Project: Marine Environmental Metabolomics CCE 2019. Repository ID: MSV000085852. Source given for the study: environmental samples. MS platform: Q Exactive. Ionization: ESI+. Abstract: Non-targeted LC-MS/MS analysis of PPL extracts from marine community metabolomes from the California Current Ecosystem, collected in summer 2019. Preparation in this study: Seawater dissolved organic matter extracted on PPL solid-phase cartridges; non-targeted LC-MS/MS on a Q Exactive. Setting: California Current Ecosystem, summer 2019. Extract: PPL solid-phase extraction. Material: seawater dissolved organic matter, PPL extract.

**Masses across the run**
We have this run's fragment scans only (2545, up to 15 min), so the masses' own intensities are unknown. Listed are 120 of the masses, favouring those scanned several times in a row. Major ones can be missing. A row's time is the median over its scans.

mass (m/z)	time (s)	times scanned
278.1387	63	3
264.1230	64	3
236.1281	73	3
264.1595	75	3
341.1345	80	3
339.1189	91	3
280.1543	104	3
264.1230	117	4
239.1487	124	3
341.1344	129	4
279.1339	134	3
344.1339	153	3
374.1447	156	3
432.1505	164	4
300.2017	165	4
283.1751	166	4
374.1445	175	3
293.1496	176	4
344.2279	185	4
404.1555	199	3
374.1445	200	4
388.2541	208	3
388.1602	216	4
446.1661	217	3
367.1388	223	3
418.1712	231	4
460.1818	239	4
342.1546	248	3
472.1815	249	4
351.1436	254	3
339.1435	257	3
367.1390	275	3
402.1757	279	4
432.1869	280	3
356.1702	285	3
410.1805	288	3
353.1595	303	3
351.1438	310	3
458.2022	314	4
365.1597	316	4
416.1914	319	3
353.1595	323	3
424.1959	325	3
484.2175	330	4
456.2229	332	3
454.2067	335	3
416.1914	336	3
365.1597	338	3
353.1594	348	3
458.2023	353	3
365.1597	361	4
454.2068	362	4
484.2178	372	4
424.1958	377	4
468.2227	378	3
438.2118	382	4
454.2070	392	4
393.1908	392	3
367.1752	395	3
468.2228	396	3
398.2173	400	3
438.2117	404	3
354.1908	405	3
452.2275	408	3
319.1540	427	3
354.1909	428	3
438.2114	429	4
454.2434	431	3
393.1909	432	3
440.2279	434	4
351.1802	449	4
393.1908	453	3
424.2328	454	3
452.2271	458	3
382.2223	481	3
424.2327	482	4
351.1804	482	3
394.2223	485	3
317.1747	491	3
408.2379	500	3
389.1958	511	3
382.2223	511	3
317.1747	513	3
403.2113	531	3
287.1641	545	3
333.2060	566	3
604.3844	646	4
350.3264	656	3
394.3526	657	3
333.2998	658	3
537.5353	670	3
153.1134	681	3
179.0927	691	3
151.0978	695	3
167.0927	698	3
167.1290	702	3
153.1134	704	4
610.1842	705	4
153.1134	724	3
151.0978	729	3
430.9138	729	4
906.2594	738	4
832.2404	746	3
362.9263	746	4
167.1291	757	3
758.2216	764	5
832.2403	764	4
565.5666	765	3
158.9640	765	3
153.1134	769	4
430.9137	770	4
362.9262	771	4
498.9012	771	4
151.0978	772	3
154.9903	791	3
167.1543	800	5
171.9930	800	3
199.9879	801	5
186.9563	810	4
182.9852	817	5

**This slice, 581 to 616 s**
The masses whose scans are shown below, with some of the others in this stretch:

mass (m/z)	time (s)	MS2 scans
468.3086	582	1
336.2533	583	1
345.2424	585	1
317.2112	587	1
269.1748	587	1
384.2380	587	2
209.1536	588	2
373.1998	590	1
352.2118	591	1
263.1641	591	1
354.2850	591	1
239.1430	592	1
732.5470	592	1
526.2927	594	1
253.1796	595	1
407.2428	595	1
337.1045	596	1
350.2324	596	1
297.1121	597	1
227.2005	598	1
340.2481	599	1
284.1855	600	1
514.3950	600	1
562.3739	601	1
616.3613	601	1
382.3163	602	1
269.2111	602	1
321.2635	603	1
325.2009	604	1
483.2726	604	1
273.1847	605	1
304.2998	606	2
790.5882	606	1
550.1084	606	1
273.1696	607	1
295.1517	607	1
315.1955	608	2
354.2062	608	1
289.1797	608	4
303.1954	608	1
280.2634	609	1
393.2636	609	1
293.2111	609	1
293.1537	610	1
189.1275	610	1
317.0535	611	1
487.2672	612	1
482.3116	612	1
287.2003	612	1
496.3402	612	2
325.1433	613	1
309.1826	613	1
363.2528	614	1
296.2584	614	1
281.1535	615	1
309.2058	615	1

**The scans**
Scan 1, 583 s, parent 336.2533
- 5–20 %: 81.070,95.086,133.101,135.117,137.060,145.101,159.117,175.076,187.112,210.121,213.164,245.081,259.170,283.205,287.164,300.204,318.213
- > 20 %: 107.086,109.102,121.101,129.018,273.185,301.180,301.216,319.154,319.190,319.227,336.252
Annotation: C20H34NO3+; most likely C20H30O3 as [M+NH4]+. No structure assigned.

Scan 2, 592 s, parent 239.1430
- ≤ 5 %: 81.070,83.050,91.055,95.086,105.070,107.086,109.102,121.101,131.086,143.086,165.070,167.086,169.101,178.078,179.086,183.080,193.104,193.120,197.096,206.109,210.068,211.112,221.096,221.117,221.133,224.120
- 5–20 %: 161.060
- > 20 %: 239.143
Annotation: Best ion formula, uncertain: C17H19O+. A better scan would help confirm this.

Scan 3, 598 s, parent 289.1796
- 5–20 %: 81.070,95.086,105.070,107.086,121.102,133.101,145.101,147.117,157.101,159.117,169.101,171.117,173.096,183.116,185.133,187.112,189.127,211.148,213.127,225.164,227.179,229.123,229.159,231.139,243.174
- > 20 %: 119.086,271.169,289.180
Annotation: The ion is C18H25O3+. Confidence 1.00.
Assigned peaks: 81.070 C6H9+; 95.086 C7H11+ (loss of C11H14O3); 105.070 C8H9+ (loss of C10H16O3); 107.086 C8H11+ (loss of C10H14O3); 119.086 C9H11+ (loss of C9H14O3); 121.102 C9H13+ (loss of C9H12O3); 133.101 C10H13+ (loss of C8H12O3); 147.117 C11H15+ (loss of C7H10O3); 159.117 C12H15+ (loss of C6H10O3); 171.117 C13H15+ (loss of C5H10O3); 173.096 C12H13O+ (loss of C6H12O2); 185.133 C14H17+ (loss of C4H8O3); 187.112 C13H15O+ (loss of C5H10O2); 189.127 C13H17O+ (loss of C5H8O2); 211.148 C16H19+ (loss of C2H6O3); 225.164 C17H21+ (loss of CH2O2 + H2O); 229.123 C15H17O2+ (loss of C3H8O); 229.159 C16H21O+ (loss of C2H4O2); 231.139 C15H19O2+ (loss of C3H6O); 243.174 C17H23O+ (loss of CH2O2); 289.180 C18H25O3+ precursor

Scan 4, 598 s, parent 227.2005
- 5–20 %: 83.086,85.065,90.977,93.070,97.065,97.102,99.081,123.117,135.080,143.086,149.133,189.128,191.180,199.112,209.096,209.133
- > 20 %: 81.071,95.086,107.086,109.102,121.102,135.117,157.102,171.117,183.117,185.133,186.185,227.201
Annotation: C14H27O2+; most likely C14H26O2 as [M+H]+. No structure assigned. Confidence 0.89.
Assigned peaks: 81.071 C6H9+ (loss of C8H18O2); 83.086 C6H11+ (loss of C8H16O2); 85.065 C5H9O+ (loss of C9H18O); 93.070 C7H9+; 95.086 C7H11+ (loss of C7H16O2); 97.065 C6H9O+ (loss of C8H18O); 97.102 C7H13+ (loss of C7H14O2); 99.081 C6H11O+ (loss of C8H16O); 107.086 C8H11+; 109.102 C8H13+ (loss of C6H14O2); 121.102 C9H13+; 123.117 C9H15+ (loss of C5H12O2); 149.133 C11H17+; 191.180 C14H23+ (loss of 2 H2O); 227.201 C14H27O2+ precursor
Chance of each structure for C14H26O2 [M+H]+: 12% 14-hydroxytetradec-9-en-2-one, CC(=O)CCCCCCC=CCCCCO; 88% none of these

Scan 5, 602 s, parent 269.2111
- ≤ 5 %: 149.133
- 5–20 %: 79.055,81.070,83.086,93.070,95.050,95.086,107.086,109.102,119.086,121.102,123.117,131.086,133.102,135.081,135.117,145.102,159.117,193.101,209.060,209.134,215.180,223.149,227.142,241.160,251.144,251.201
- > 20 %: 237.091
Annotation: Best ion formula, uncertain: C16H29O3+.

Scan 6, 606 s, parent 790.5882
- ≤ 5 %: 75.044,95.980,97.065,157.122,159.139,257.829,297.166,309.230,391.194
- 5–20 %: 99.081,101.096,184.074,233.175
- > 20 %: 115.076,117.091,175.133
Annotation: Likely CC(O)COC(C)COC(C)COC(C)COC(C)COC(C)COC(C)COC(C)COC(C)COC(C)COC(C)COC(C)COC(C)CO (C39H80O14, [M+NH4]+). Confidence 0.75.
Assigned peaks: 97.065 C6H9O+; 99.081 C6H11O+; 101.096 C6H13O+; 115.076 C6H11O2+; 117.091 C6H13O2+; 157.122 C9H17O2+; 175.133 C9H19O3+; 233.175 C12H25O4+
Chance of each structure for C39H80O14 [M+NH4]+: 75% CC(O)COC(C)COC(C)COC(C)COC(C)COC(C)COC(C)COC(C)COC(C)COC(C)COC(C)COC(C)COC(C)CO; 25% none of these

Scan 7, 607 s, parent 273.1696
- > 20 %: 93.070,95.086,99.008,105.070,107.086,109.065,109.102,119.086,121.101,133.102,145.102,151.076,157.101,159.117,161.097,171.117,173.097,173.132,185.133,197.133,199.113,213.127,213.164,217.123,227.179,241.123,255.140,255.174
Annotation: C14H25O5+; most likely C14H24O5 as [M+H]+. No structure assigned. Confidence 0.88.
Assigned peaks: 93.070 C7H9+ (loss of C7H16O5); 95.086 C7H11+ (loss of C7H14O5); 99.008 C4H3O3+ (loss of C10H22O2); 105.070 C8H9+; 107.086 C8H11+ (loss of C6H14O5); 109.065 C7H9O+ (loss of C7H16O4); 109.102 C8H13+ (loss of C6H12O5); 119.086 C9H11+; 121.101 C9H13+ (loss of C5H12O5); 133.102 C10H13+; 159.117 C12H15+; 161.097 C11H13O+; 171.117 C13H15+; 173.097 C12H13O+; 173.132 C13H17+

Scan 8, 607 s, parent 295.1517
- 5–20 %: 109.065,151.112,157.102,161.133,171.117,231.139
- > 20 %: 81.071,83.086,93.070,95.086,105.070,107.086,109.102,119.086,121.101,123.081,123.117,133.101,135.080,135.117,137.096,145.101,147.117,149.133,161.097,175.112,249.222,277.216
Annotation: Comes out with scan 7, and together they fit one molecule, C14H24O5, as [M+H]+ there and [M+Na]+ here. So this ion is probably C14H24NaO5+.
Assigned peaks: 81.071 C6H9+; 83.086 C6H11+; 93.070 C7H9+; 95.086 C7H11+; 105.070 C8H9+; 107.086 C8H11+ (loss of C6H13NaO5); 109.065 C7H9O+ (loss of C7H15NaO4); 109.102 C8H13+ (loss of C6H11NaO5); 119.086 C9H11+; 121.101 C9H13+ (loss of C5H11NaO5); 123.081 C8H11O+ (loss of C6H13NaO4); 123.117 C9H15+ (loss of C5H9NaO5); 133.101 C10H13+; 135.080 C9H11O+; 135.117 C10H15+ (loss of C4H9NaO5); 137.096 C9H13O+ (loss of C5H11NaO4); 147.117 C11H15+; 149.133 C11H17+ (loss of C3H7NaO5); 151.112 C10H15O+ (loss of C4H9NaO4); 161.097 C11H13O+; 161.133 C12H17+; 171.117 C13H15+; 175.112 C12H15O+

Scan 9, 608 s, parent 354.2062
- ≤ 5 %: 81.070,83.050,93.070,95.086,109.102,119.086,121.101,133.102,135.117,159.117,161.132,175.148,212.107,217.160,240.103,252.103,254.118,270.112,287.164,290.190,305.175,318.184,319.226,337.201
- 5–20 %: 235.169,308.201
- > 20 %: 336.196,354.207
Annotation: The ion is C22H28NO3+. Confidence 0.99.
Assigned peaks: 81.070 C6H9+; 83.050 C5H7O+; 93.070 C7H9+; 95.086 C7H11+; 109.102 C8H13+; 119.086 C9H11+; 121.101 C9H13+; 133.102 C10H13+; 135.117 C10H15+; 159.117 C12H15+ (loss of C10H13NO3); 161.132 C12H17+ (loss of C10H11NO3); 175.148 C13H19+ (loss of C9H9NO3); 217.160 C15H21O+ (loss of C7H7NO2); 235.169 C15H23O2+ (loss of C7H5NO); 240.103 C15H14NO2+ (loss of C7H14O); 252.103 C16H14NO2+ (loss of C6H14O); 254.118 C16H16NO2+ (loss of C6H12O); 308.201 C21H26NO+ (loss of CH2O2); 336.196 C22H26NO2+ (loss of H2O); 354.207 C22H28NO3+ precursor

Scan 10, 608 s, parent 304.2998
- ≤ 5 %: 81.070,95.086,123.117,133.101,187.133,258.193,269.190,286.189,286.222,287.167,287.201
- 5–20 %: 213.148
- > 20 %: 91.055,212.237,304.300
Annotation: [M]+ of C21H38N: Benzododecinium, CCCCCCCCCCCC[N+](C)(C)Cc1ccccc1, or an isomer much like it. Confidence 0.93. Class: Benzene and substituted derivatives.
Assigned peaks: 91.055 C7H7+; 123.117 C9H15+ (loss of C12H23N); 212.237 C14H30N+ (loss of C7H8); 304.300 C21H38N+ precursor

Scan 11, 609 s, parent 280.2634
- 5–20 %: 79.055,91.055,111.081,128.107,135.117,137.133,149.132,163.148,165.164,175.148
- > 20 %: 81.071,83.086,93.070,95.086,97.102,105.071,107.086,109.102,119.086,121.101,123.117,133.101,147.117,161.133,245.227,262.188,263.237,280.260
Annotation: The ion is C18H34NO+. Confidence 0.99.
Assigned peaks: 79.055 C6H7+; 81.071 C6H9+ (loss of C12H25NO); 83.086 C6H11+ (loss of C12H23NO); 91.055 C7H7+; 93.070 C7H9+ (loss of C11H25NO); 95.086 C7H11+ (loss of C11H23NO); 97.102 C7H13+ (loss of C11H21NO); 105.071 C8H9+; 107.086 C8H11+ (loss of C10H23NO); 109.102 C8H13+ (loss of C10H21NO); 111.081 C7H11O+ (loss of C11H23N); 119.086 C9H11+; 121.101 C9H13+ (loss of C9H21NO); 123.117 C9H15+ (loss of C9H19NO); 128.107 C7H14NO+ (loss of C11H20); 133.101 C10H13+; 135.117 C10H15+ (loss of C8H19NO); 137.133 C10H17+ (loss of C8H17NO); 147.117 C11H15+; 149.132 C11H17+ (loss of C7H17NO); 163.148 C12H19+ (loss of C6H15NO); 165.164 C12H21+ (loss of C6H13NO); 245.227 C18H29+ (loss of H2O + NH3); 263.237 C18H31O+ (loss of NH3)

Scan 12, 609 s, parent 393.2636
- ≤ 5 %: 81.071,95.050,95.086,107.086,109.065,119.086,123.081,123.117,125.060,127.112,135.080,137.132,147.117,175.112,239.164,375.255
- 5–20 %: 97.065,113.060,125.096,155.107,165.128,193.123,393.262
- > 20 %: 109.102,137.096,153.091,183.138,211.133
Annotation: The ion is C23H37O5+. Confidence 0.99.
Assigned peaks: 95.086 C7H11+; 97.065 C6H9O+; 109.102 C8H13+; 113.060 C6H9O2+; 123.081 C8H11O+; 125.096 C8H13O+; 137.096 C9H13O+; 153.091 C9H13O2+; 155.107 C9H15O2+; 165.128 C11H17O+; 183.138 C11H19O2+; 193.123 C12H17O2+; 211.133 C12H19O3+ (loss of C11H18O2); 393.262 C23H37O5+ precursor

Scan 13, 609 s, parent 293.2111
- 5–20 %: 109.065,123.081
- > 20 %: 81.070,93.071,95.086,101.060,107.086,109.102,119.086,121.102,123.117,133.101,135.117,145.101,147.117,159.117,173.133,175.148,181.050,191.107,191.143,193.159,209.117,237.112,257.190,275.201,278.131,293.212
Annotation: The ion is C18H29O3+. Confidence 0.99.
Assigned peaks: 81.070 C6H9+; 93.071 C7H9+; 95.086 C7H11+ (loss of C11H18O3); 101.060 C5H9O2+ (loss of C13H20O); 107.086 C8H11+ (loss of C10H18O3); 109.065 C7H9O+ (loss of C11H20O2); 109.102 C8H13+ (loss of C10H16O3); 119.086 C9H11+ (loss of C9H18O3); 121.102 C9H13+ (loss of C9H16O3); 123.081 C8H11O+ (loss of C10H18O2); 123.117 C9H15+ (loss of C9H14O3); 133.101 C10H13+ (loss of C8H16O3); 135.117 C10H15+ (loss of C8H14O3); 147.117 C11H15+ (loss of C7H14O3); 159.117 C12H15+ (loss of C6H14O3); 173.133 C13H17+ (loss of C5H12O3); 175.148 C13H19+ (loss of C5H10O3); 191.107 C12H15O2+ (loss of C6H14O); 191.143 C13H19O+ (loss of C5H10O2); 193.159 C13H21O+ (loss of C5H8O2); 209.117 C12H17O3+ (loss of C6H12); 275.201 C18H27O2+ (loss of H2O); 293.212 C18H29O3+ precursor

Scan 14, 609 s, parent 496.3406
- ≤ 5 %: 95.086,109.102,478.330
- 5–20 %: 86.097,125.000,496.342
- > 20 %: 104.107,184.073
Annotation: [M+H]+ of LPC 16:0, C24H50NO7P (rule-based lipid annotation).
Assigned peaks: 86.097 C5H12N+; 104.107 C5H14NO+; 125.000 C2H6O4P+; 184.073 C5H15NO4P+; 478.330 C24H49NO6P+ (loss of H2O); 496.342 C24H51NO7P+ precursor

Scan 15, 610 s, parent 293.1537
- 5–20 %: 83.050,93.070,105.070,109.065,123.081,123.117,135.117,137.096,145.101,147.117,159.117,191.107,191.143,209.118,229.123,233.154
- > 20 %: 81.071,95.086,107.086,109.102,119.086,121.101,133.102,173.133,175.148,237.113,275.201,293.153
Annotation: The ion is C20H21O2+. Another ion of the same compound would help confirm this. Confidence 0.98.
Assigned peaks: 81.071 C6H9+; 83.050 C5H7O+; 93.070 C7H9+; 95.086 C7H11+ (loss of C13H10O2); 105.070 C8H9+ (loss of C12H12O2); 107.086 C8H11+ (loss of C12H10O2); 109.065 C7H9O+ (loss of C13H12O); 109.102 C8H13+ (loss of C12H8O2); 119.086 C9H11+ (loss of C11H10O2); 121.101 C9H13+ (loss of C11H8O2); 123.081 C8H11O+ (loss of C12H10O); 123.117 C9H15+ (loss of C11H6O2); 133.102 C10H13+ (loss of C10H8O2); 135.117 C10H15+ (loss of C10H6O2); 137.096 C9H13O+ (loss of C11H8O); 147.117 C11H15+ (loss of C9H6O2); 159.117 C12H15+ (loss of C8H6O2); 173.133 C13H17+ (loss of C7H4O2); 191.107 C12H15O2+ (loss of C8H6); 229.123 C15H17O2+ (loss of C5H4); 293.153 C20H21O2+ precursor

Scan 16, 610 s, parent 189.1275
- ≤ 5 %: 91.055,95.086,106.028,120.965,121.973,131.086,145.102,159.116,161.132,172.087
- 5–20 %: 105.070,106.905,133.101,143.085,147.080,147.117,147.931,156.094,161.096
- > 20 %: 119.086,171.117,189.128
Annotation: C13H17O+; most likely C13H16O as [M+H]+. No structure assigned. Confidence 0.92.
Assigned peaks: 91.055 C7H7+ (loss of C6H10O); 95.086 C7H11+ (loss of C6H6O); 105.070 C8H9+ (loss of C5H8O); 119.086 C9H11+ (loss of C4H6O); 131.086 C10H11+ (loss of C3H6O); 133.101 C10H13+ (loss of C3H4O); 143.085 C11H11+ (loss of C2H6O); 147.080 C10H11O+ (loss of C3H6); 147.117 C11H15+ (loss of C2H2O); 156.094 C12H12+•; 161.096 C11H13O+ (loss of C2H4); 161.132 C12H17+ (loss of CO); 171.117 C13H15+ (loss of H2O); 189.128 C13H17O+ precursor

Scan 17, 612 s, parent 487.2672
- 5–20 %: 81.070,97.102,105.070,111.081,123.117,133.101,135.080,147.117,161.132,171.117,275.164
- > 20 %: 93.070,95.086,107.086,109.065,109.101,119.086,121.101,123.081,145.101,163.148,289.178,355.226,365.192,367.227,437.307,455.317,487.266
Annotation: Best ion formula, uncertain: C26H40NaO7+. Another ion of the same compound would help confirm this. Confidence 0.55.
Assigned peaks: 81.070 C6H9+; 93.070 C7H9+; 95.086 C7H11+; 97.102 C7H13+; 105.070 C8H9+; 107.086 C8H11+; 109.065 C7H9O+; 109.101 C8H13+; 111.081 C7H11O+; 119.086 C9H11+; 121.101 C9H13+; 123.081 C8H11O+; 123.117 C9H15+; 133.101 C10H13+; 135.080 C9H11O+; 147.117 C11H15+; 161.132 C12H17+; 163.148 C12H19+; 171.117 C13H15+; 289.178 C16H26NaO3+ (loss of C10H14O4); 355.226 C21H32NaO3+ (loss of C5H8O4); 487.266 C26H40NaO7+ precursor

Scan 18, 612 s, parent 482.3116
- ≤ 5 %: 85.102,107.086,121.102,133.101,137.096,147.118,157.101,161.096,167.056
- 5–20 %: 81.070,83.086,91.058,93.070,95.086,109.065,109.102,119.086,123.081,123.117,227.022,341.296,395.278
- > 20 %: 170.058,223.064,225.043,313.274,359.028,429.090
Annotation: Best ion formula, uncertain: C26H44NO7+. Another ion of the same compound would help confirm this.

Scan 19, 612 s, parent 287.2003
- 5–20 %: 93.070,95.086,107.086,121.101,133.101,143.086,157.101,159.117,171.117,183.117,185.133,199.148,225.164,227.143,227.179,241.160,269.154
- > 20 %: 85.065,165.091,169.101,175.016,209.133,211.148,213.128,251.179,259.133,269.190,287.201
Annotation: The ion is C19H27O2+. Confidence 0.99.
Assigned peaks: 85.065 C5H9O+; 93.070 C7H9+ (loss of C12H18O2); 95.086 C7H11+ (loss of C12H16O2); 107.086 C8H11+ (loss of C11H16O2); 121.101 C9H13+ (loss of C10H14O2); 133.101 C10H13+ (loss of C9H14O2); 143.086 C11H11+ (loss of C8H16O2); 159.117 C12H15+ (loss of C7H12O2); 165.091 C10H13O2+ (loss of C9H14); 169.101 C13H13+ (loss of C6H14O2); 171.117 C13H15+ (loss of C6H12O2); 183.117 C14H15+ (loss of C5H12O2); 185.133 C14H17+ (loss of C5H10O2); 199.148 C15H19+ (loss of C4H8O2); 209.133 C16H17+; 211.148 C16H19+ (loss of C3H8O2); 213.128 C15H17O+ (loss of C4H10O); 225.164 C17H21+ (loss of C2H6O2); 227.143 C16H19O+ (loss of C3H8O); 241.160 C17H21O+ (loss of C2H6O); 251.179 C19H23+ (loss of 2 H2O); 269.190 C19H25O+ (loss of H2O); 287.201 C19H27O2+ precursor

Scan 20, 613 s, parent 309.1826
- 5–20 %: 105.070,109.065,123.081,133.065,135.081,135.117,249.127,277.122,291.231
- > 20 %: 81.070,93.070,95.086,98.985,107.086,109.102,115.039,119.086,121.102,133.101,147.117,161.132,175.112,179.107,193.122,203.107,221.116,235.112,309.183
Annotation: The ion is C19H26NaO2+. Another ion of the same compound would help confirm this. Confidence 0.97.
Assigned peaks: 81.070 C6H9+; 93.070 C7H9+; 95.086 C7H11+; 105.070 C8H9+; 107.086 C8H11+; 109.065 C7H9O+; 109.102 C8H13+; 119.086 C9H11+ (loss of C10H15NaO2); 121.102 C9H13+ (loss of C10H13NaO2); 123.081 C8H11O+ (loss of C11H15NaO); 133.065 C9H9O+ (loss of C10H17NaO); 133.101 C10H13+ (loss of C9H13NaO2); 135.081 C9H11O+ (loss of C10H15NaO); 135.117 C10H15+ (loss of C9H11NaO2); 147.117 C11H15+ (loss of C8H11NaO2); 161.132 C12H17+ (loss of C7H9NaO2); 175.112 C12H15O+ (loss of C7H11NaO); 179.107 C11H15O2+ (loss of C8H11Na); 193.122 C12H17O2+ (loss of C7H9Na); 203.107 C13H15O2+ (loss of C6H11Na); 309.183 C19H26NaO2+ precursor

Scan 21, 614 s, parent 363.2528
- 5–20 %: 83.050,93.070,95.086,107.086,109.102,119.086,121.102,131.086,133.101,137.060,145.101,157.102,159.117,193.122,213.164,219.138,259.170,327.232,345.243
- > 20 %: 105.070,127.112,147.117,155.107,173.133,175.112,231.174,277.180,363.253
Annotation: The ion is C22H35O4+. Confidence 1.00.
Assigned peaks: 83.050 C5H7O+; 93.070 C7H9+; 95.086 C7H11+; 105.070 C8H9+; 107.086 C8H11+; 109.102 C8H13+; 119.086 C9H11+; 121.102 C9H13+; 127.112 C8H15O+; 131.086 C10H11+; 133.101 C10H13+; 137.060 C8H9O2+; 147.117 C11H15+; 155.107 C9H15O2+; 159.117 C12H15+; 173.133 C13H17+ (loss of C9H18O4); 175.112 C12H15O+ (loss of C10H20O3); 193.122 C12H17O2+ (loss of C10H18O2); 213.164 C16H21+ (loss of C6H14O4); 219.138 C14H19O2+ (loss of C8H16O2); 231.174 C16H23O+ (loss of C6H12O3); 259.170 C17H23O2+ (loss of C5H12O2); 277.180 C17H25O3+ (loss of C5H10O); 327.232 C22H31O2+ (loss of 2 H2O); 345.243 C22H33O3+ (loss of H2O); 363.253 C22H35O4+ precursor

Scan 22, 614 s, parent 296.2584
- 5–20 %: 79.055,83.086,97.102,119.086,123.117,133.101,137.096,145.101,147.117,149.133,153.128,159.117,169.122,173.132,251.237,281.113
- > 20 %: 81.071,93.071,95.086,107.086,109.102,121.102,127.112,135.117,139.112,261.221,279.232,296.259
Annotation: The ion is C18H34NO2+. Confidence 1.00.
Assigned peaks: 79.055 C6H7+; 81.071 C6H9+; 83.086 C6H11+; 93.071 C7H9+; 95.086 C7H11+; 97.102 C7H13+ (loss of C11H21NO2); 107.086 C8H11+ (loss of C10H23NO2); 109.102 C8H13+ (loss of C10H21NO2); 119.086 C9H11+; 121.102 C9H13+ (loss of C9H21NO2); 123.117 C9H15+ (loss of C9H19NO2); 127.112 C8H15O+ (loss of C10H19NO); 133.101 C10H13+; 135.117 C10H15+ (loss of C8H19NO2); 137.096 C9H13O+ (loss of C9H21NO); 139.112 C9H15O+ (loss of C9H19NO); 147.117 C11H15+; 149.133 C11H17+ (loss of C7H17NO2); 153.128 C10H17O+ (loss of C8H17NO); 159.117 C12H15+; 169.122 C10H17O2+ (loss of C8H17N); 251.237 C17H31O+ (loss of CH3NO); 261.221 C18H29O+ (loss of H2O + NH3); 279.232 C18H31O2+ (loss of NH3); 296.259 C18H34NO2+ precursor

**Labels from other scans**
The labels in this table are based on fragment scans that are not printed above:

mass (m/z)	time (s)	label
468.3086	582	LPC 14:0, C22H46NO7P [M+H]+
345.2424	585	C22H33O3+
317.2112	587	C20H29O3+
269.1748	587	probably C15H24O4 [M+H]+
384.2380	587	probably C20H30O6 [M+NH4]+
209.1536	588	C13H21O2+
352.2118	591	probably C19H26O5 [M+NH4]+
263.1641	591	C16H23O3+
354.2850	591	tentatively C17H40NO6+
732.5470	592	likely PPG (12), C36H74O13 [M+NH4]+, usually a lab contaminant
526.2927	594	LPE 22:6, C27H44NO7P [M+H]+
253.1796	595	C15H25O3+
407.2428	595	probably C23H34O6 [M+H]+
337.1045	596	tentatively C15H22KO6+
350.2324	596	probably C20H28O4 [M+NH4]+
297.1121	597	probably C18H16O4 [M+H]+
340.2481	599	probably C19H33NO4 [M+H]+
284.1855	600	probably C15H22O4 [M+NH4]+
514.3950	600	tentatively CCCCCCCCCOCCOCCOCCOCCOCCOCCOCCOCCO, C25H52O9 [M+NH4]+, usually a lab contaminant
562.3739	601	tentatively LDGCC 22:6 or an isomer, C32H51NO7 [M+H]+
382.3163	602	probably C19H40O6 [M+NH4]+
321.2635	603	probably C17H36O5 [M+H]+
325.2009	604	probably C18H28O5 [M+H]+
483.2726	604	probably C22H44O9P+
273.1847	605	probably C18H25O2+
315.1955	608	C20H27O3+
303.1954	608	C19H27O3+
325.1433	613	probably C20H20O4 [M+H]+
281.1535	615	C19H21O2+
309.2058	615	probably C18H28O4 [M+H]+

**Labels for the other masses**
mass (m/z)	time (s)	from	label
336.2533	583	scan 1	probably C20H30O3 [M+NH4]+
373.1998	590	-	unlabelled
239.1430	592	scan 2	tentatively C17H19O+
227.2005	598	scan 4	probably C14H26O2 [M+H]+
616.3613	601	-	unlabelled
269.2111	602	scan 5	tentatively C16H29O3+
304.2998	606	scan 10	Benzododecinium or an isomer, C21H38N [M]+, usually a lab contaminant
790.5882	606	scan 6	likely CC(O)COC(C)COC(C)COC(C)COC(C)COC(C)COC(C)COC(C)COC(C)COC(C)COC(C)COC(C)COC(C)CO, C39H80O14 [M+NH4]+, usually a lab contaminant
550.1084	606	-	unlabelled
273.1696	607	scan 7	probably C14H24O5 [M+H]+
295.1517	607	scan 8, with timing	probably [M+Na]+ of the molecule that gives 273.1696 (C14H24O5)
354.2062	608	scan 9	C22H28NO3+
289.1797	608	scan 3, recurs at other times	C18H25O3+ (perhaps background, or a peak's tail)
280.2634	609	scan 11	C18H34NO+
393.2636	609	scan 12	C23H37O5+
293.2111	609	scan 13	C18H29O3+
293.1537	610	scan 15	probably C20H21O2+
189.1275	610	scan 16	probably C13H16O [M+H]+
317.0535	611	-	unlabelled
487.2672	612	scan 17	tentatively C26H40NaO7+
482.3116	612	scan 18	tentatively C26H44NO7+
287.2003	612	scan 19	C19H27O2+
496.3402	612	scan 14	LPC 16:0, C24H50NO7P [M+H]+
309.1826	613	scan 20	probably C19H26NaO2+
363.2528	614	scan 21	C22H35O4+
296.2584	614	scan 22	C18H34NO2+

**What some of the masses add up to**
- At 607 s, 2 masses probably come from one molecule, C14H24O5: 273.1696 [M+H]+ and 295.1517 [M+Na]+.